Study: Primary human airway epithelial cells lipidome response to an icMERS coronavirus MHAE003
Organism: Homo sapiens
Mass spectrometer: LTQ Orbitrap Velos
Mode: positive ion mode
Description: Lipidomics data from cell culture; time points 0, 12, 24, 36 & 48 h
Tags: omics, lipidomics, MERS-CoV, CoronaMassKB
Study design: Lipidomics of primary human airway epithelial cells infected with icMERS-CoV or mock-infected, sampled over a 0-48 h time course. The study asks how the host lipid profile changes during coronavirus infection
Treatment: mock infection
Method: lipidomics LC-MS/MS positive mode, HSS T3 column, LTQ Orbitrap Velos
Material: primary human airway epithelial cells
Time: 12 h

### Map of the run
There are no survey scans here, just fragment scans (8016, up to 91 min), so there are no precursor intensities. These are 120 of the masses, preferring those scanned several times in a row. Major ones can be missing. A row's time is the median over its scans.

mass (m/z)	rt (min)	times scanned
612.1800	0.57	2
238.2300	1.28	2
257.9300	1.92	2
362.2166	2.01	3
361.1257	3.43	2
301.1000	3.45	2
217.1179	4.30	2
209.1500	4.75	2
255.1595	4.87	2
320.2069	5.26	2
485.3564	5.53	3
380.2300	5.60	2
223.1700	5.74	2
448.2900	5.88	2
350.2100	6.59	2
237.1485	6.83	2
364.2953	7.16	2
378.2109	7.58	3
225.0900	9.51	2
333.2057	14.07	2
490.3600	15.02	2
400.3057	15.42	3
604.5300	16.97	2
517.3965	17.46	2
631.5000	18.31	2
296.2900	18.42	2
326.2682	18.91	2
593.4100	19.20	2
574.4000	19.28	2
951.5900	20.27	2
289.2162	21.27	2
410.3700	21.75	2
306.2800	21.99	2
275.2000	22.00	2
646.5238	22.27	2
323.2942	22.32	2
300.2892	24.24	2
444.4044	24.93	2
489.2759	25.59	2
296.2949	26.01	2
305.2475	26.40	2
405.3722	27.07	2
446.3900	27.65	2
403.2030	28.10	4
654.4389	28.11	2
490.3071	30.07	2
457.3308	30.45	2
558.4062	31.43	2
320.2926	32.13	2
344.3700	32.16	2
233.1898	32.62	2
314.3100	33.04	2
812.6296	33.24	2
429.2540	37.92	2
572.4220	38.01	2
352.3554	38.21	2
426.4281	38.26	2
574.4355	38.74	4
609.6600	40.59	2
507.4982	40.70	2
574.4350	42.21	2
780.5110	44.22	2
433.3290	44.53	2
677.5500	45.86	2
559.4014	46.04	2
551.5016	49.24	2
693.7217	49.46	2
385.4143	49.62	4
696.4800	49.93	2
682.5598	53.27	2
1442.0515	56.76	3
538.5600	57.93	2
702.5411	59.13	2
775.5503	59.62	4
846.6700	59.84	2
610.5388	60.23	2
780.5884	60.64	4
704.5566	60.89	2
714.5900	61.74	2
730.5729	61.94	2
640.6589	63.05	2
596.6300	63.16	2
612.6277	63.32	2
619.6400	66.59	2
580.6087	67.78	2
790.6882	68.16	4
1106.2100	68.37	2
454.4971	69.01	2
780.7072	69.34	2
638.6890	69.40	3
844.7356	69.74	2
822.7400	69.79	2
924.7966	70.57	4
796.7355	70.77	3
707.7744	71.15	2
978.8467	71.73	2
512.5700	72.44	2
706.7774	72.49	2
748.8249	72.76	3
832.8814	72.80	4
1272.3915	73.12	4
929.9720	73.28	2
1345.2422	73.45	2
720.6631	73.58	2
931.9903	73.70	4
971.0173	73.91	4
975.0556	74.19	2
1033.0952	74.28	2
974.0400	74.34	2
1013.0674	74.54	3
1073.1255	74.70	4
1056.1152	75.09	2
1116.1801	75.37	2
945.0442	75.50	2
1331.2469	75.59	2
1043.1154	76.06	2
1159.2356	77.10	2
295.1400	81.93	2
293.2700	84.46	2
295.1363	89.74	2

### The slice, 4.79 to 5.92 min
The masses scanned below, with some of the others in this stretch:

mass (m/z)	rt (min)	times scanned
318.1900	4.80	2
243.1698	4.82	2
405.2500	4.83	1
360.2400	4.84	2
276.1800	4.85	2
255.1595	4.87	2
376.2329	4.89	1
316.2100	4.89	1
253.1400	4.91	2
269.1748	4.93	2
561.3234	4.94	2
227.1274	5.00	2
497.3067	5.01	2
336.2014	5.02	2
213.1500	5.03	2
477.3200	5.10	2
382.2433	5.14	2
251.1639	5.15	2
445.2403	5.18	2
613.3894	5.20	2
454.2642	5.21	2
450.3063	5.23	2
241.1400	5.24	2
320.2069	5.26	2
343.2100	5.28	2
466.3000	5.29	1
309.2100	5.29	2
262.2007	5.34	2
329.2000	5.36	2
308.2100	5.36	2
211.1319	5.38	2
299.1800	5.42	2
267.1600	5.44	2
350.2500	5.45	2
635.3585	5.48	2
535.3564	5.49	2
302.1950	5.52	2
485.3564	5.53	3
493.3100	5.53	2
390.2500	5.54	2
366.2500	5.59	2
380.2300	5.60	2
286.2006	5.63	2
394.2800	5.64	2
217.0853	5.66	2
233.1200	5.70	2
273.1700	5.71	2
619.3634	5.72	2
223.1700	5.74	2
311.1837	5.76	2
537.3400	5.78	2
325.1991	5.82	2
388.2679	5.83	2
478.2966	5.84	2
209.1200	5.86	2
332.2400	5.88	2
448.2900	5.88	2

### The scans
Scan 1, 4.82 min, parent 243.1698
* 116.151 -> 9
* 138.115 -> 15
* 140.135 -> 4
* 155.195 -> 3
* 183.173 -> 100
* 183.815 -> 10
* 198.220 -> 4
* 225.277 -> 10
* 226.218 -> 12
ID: The ion is C12H23N2O3+. A better scan would help confirm this.

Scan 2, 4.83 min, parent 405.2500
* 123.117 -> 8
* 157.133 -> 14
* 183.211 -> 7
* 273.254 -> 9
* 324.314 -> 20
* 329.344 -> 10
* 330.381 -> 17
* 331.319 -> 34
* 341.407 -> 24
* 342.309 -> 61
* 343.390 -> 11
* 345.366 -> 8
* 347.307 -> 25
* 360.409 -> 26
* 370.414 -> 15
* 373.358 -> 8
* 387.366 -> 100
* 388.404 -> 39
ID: Small ions: 123.117 C9H15+.

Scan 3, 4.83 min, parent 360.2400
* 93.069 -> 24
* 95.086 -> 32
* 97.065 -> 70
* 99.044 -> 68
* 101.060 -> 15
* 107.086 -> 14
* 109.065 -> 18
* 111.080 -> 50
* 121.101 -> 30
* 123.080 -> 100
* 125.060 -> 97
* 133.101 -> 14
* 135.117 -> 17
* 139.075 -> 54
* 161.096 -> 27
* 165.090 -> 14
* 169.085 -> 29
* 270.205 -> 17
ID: Best ion formula, uncertain: C18H34NO6+. Confidence 0.63.
Annotated peaks: 270.205 = C15H28NO3+ (C3H6O3 lost); 169.085 = C9H13O3+; 165.090 = C10H13O2+; 161.096 = C11H13O+; 139.075 = C8H11O2+; 135.117 = C10H15+; 133.101 = C10H13+; 125.060 = C7H9O2+; 123.080 = C8H11O+; 121.101 = C9H13+; 111.080 = C7H11O+; 109.065 = C7H9O+; 107.086 = C8H11+; 101.060 = C5H9O2+; 99.044 = C5H7O2+; 97.065 = C6H9O+; 95.086 = C7H11+; 93.069 = C7H9+

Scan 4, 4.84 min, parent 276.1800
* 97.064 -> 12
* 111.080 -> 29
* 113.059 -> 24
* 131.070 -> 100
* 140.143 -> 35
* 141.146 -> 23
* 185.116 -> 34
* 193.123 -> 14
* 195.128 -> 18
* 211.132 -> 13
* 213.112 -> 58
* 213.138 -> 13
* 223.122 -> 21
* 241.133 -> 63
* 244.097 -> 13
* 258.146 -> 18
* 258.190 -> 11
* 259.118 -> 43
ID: Best ion formula, uncertain: C13H26NO5+. Confidence 0.51.
Annotated peaks: 213.112 = C11H17O4+; 211.132 = C12H19O3+; 193.123 = C12H17O2+; 185.116 = C10H17O3+ (C3H9NO2 lost); 140.143 = C9H18N+; 131.070 = C6H11O3+; 113.059 = C6H9O2+; 111.080 = C7H11O+; 97.064 = C6H9O+

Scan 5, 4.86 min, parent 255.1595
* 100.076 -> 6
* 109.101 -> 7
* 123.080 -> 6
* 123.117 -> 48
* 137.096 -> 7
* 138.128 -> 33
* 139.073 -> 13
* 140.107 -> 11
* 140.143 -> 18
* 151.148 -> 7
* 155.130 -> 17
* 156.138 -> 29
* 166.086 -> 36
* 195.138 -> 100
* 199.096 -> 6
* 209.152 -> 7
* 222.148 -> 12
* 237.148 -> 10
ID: Best ion formula, uncertain: C14H23O4+.

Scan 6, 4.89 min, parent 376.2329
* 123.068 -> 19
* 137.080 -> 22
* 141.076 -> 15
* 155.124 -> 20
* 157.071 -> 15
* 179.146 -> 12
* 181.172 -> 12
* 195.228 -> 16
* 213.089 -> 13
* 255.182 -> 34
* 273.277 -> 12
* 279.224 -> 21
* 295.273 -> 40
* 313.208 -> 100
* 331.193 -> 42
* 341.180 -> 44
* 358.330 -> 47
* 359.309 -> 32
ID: The ion is C18H34NO7+. A better scan would help confirm this. Much of the strong signal is not assigned to this ion.

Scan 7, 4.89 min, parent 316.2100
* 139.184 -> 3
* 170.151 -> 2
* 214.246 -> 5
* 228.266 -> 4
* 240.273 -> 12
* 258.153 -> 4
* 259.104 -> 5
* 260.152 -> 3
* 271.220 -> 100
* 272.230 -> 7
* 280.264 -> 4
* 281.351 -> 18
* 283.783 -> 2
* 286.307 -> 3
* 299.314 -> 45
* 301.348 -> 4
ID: Best ion formula, uncertain: C16H30NO5+. A better scan would help confirm this. Much of the strong signal is not assigned to this ion.

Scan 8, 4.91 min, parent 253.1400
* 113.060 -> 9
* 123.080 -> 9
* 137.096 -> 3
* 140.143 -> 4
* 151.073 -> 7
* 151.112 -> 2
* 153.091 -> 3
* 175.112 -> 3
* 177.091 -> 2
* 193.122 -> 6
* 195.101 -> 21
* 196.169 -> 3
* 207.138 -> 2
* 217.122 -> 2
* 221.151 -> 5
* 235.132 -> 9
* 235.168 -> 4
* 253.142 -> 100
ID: Best ion formula, uncertain: C12H22NaO4+. The call may need more than this one scan.

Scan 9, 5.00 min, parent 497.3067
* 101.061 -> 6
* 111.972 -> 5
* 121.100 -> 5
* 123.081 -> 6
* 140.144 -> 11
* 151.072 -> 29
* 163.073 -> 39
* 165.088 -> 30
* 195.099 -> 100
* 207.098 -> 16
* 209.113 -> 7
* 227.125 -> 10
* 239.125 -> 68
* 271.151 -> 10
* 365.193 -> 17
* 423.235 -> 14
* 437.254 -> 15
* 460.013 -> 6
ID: Small ions: 140.144 C9H18N+, 101.061 C5H9O2+.

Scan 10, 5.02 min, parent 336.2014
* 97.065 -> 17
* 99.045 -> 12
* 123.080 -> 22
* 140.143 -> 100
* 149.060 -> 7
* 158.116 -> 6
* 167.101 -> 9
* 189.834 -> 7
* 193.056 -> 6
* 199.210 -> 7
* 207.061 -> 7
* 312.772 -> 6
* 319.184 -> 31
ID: Small ions: 140.143 C9H18N+, 99.045 C5H7O2+.

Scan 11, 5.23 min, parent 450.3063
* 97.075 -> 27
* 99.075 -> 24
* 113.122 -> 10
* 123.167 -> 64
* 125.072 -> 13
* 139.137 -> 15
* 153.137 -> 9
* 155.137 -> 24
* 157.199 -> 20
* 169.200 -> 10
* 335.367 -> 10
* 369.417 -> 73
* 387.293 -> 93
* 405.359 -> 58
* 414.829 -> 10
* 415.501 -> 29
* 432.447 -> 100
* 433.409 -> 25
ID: Small ions: 125.072 C6H9N2O+.

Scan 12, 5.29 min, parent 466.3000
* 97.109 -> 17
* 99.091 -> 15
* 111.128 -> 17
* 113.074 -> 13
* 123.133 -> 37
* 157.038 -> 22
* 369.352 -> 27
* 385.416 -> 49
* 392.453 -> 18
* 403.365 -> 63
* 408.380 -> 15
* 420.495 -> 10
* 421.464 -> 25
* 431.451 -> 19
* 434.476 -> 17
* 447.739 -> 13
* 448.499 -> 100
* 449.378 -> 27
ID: Best ion formula, uncertain: C22H44NO9+. A better scan would help confirm this. Much of the strong signal is not assigned to this ion.

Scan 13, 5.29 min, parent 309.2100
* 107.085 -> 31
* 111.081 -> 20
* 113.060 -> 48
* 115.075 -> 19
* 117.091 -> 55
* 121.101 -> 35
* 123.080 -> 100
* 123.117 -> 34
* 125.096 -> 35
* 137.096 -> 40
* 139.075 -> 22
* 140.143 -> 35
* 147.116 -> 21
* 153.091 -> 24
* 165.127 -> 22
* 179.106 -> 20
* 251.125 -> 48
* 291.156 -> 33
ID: Small ions: 147.116 C11H15+, 140.143 C9H18N+, 123.117 C9H15+, 121.101 C9H13+, 107.085 C8H11+.

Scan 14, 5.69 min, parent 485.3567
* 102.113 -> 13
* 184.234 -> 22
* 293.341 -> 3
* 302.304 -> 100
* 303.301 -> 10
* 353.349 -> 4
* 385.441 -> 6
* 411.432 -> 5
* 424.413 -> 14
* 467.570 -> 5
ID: Ion C26H49N2O6+, likely [M+H]+ of C26H48N2O6; structure open. A better scan would help confirm this. Confidence 0.88.
Annotated peaks: 303.301 = C17H39N2O2+; 302.304 = C18H40NO2+
Chance of each structure for C26H48N2O6 [M+H]+: CC1(C)CC(OC(=O)CCC(=O)OC2CC(C)(C)N(CCO)C(C)(C)C2)CC(C)(C)N1CCO (0.40); CCON1C(C)(C)CC(OC(=O)CCC(=O)OC2CC(C)(C)N(OCC)C(C)(C)C2)CC1(C)C (0.07); other (0.53)

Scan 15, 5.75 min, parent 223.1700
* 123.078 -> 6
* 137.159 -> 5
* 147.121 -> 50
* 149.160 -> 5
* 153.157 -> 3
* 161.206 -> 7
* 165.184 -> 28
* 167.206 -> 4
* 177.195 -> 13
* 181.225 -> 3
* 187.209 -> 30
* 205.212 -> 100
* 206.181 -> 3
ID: Best ion formula, uncertain: C14H23O2+. A better scan would help confirm this. Much of the strong signal is not assigned to this ion.

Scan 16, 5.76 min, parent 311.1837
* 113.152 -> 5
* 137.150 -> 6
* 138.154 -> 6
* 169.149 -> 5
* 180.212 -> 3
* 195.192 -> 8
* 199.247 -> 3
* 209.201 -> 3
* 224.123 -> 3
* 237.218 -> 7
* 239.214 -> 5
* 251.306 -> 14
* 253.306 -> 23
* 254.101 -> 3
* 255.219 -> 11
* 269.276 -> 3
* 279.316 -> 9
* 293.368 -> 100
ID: Best ion formula, uncertain: C17H27O5+. A better scan would help confirm this. Much of the strong signal is not assigned to this ion.

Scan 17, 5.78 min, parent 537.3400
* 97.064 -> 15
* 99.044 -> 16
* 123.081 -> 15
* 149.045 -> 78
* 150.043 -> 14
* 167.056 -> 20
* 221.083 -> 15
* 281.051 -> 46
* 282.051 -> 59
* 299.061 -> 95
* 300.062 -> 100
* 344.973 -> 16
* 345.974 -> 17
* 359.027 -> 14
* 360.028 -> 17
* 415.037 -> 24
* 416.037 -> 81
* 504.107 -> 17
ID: No confident match or formula.

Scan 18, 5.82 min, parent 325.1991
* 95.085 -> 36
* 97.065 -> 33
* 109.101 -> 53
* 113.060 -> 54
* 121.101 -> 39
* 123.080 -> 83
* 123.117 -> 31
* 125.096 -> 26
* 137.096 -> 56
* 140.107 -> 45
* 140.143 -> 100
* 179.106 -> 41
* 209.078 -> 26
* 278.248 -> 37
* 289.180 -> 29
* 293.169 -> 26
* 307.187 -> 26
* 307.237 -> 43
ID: The ion is C18H29O5+. Confidence 0.98.
Annotated peaks: 289.180 = C18H25O3+ (2 H2O lost); 179.106 = C11H15O2+; 137.096 = C9H13O+; 125.096 = C8H13O+; 123.117 = C9H15+; 123.080 = C8H11O+; 121.101 = C9H13+; 113.060 = C6H9O2+; 109.101 = C8H13+; 97.065 = C6H9O+; 95.085 = C7H11+

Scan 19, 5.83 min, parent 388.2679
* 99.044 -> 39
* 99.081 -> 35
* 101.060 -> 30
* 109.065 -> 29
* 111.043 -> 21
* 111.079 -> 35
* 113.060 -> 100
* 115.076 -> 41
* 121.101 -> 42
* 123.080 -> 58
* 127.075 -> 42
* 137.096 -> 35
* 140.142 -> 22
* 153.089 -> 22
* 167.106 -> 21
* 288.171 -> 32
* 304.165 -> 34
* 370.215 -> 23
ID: Small ions: 140.142 C9H18N+, 121.101 C9H13+. Ranked ion formulas (unconfirmed): C20H38NO6+ 0.48.

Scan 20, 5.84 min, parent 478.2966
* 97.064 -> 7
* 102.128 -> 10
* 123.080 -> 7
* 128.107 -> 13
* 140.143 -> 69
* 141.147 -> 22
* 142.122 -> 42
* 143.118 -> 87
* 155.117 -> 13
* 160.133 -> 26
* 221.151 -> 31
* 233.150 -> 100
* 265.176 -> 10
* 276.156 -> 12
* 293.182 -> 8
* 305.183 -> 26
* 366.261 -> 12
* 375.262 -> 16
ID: Small ions: 140.143 C9H18N+, 102.128 C6H16N+.

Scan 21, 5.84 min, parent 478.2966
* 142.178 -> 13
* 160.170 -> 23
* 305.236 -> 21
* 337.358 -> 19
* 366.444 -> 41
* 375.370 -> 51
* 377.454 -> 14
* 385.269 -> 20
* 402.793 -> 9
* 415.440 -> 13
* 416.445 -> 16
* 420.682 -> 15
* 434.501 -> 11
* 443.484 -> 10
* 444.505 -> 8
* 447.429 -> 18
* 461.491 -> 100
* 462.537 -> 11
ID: Small ions: 160.170 C9H22NO+.

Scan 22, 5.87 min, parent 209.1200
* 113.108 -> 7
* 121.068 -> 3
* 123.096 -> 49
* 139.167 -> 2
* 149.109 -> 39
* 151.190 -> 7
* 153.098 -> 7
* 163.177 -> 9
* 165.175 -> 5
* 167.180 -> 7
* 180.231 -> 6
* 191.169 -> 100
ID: Unknown.

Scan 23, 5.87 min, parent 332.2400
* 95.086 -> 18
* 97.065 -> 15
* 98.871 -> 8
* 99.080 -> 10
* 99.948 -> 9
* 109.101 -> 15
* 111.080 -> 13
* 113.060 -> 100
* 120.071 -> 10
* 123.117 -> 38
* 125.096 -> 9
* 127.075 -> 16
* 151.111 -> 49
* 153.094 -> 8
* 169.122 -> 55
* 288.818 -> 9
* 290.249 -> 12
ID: Small ions: 123.117 C9H15+, 109.101 C8H13+, 95.086 C7H11+. Ranked ion formulas (unconfirmed): C17H34NO5+ 0.31.

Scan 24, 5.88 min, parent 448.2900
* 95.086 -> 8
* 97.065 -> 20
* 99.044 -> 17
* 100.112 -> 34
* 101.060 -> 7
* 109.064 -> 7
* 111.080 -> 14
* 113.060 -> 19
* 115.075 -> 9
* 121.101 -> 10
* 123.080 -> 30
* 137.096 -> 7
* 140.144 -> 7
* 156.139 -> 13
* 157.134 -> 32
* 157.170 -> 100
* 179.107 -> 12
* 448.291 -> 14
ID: Best ion formula, uncertain: C22H42NO8+. A better scan would help confirm this. Confidence 0.75.
Annotated peaks: 448.291 = C22H42NO8+ (precursor); 179.107 = C11H15O2+; 156.139 = C9H18NO+; 140.144 = C9H18N+; 137.096 = C9H13O+; 123.080 = C8H11O+; 121.101 = C9H13+; 115.075 = C6H11O2+; 113.060 = C6H9O2+; 111.080 = C7H11O+; 109.064 = C7H9O+; 101.060 = C5H9O2+; 100.112 = C6H14N+; 99.044 = C5H7O2+; 97.065 = C6H9O+; 95.086 = C7H11+

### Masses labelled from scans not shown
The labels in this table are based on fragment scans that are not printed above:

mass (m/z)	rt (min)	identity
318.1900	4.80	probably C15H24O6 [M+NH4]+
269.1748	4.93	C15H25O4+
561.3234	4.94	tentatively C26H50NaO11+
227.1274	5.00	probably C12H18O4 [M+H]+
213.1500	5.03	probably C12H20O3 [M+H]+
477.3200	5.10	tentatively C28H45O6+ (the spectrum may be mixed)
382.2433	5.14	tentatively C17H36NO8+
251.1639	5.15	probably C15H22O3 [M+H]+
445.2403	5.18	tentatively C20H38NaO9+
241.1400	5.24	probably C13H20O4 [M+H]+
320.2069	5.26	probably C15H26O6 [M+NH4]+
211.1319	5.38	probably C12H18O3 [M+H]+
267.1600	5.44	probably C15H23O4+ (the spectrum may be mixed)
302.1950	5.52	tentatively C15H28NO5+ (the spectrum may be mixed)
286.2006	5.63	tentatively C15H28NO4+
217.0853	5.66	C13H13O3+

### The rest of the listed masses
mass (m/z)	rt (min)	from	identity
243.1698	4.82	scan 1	probably C12H23N2O3+
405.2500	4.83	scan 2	unassigned
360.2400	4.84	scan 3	tentatively C18H34NO6+
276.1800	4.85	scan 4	tentatively C13H26NO5+
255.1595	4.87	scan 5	tentatively C14H23O4+
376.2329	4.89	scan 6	probably C18H34NO7+ (the spectrum may be mixed)
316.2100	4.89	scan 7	tentatively C16H30NO5+ (the spectrum may be mixed)
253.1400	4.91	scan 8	tentatively C12H22NaO4+
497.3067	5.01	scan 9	unassigned
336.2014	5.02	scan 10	unassigned
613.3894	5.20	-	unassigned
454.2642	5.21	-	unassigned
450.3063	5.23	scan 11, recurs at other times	unassigned (perhaps background, or a peak's tail)
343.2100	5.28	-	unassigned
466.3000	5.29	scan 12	tentatively C22H44NO9+ (the spectrum may be mixed)
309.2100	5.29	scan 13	unassigned
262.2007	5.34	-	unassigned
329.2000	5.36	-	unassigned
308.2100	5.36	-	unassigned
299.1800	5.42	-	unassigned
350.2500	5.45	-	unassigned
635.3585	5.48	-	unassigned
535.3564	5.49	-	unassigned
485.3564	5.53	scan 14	probably C26H48N2O6 [M+H]+
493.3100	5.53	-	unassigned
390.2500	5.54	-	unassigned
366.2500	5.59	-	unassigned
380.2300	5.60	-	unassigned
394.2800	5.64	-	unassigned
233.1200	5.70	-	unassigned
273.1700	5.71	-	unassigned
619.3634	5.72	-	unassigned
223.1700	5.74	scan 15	tentatively C14H23O2+ (the spectrum may be mixed)
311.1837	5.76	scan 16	tentatively C17H27O5+ (the spectrum may be mixed)
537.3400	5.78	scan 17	unassigned
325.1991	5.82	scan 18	C18H29O5+
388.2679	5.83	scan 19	unassigned
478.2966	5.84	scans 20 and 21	unassigned
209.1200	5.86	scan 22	unassigned
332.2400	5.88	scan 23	unassigned
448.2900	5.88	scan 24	tentatively C22H42NO8+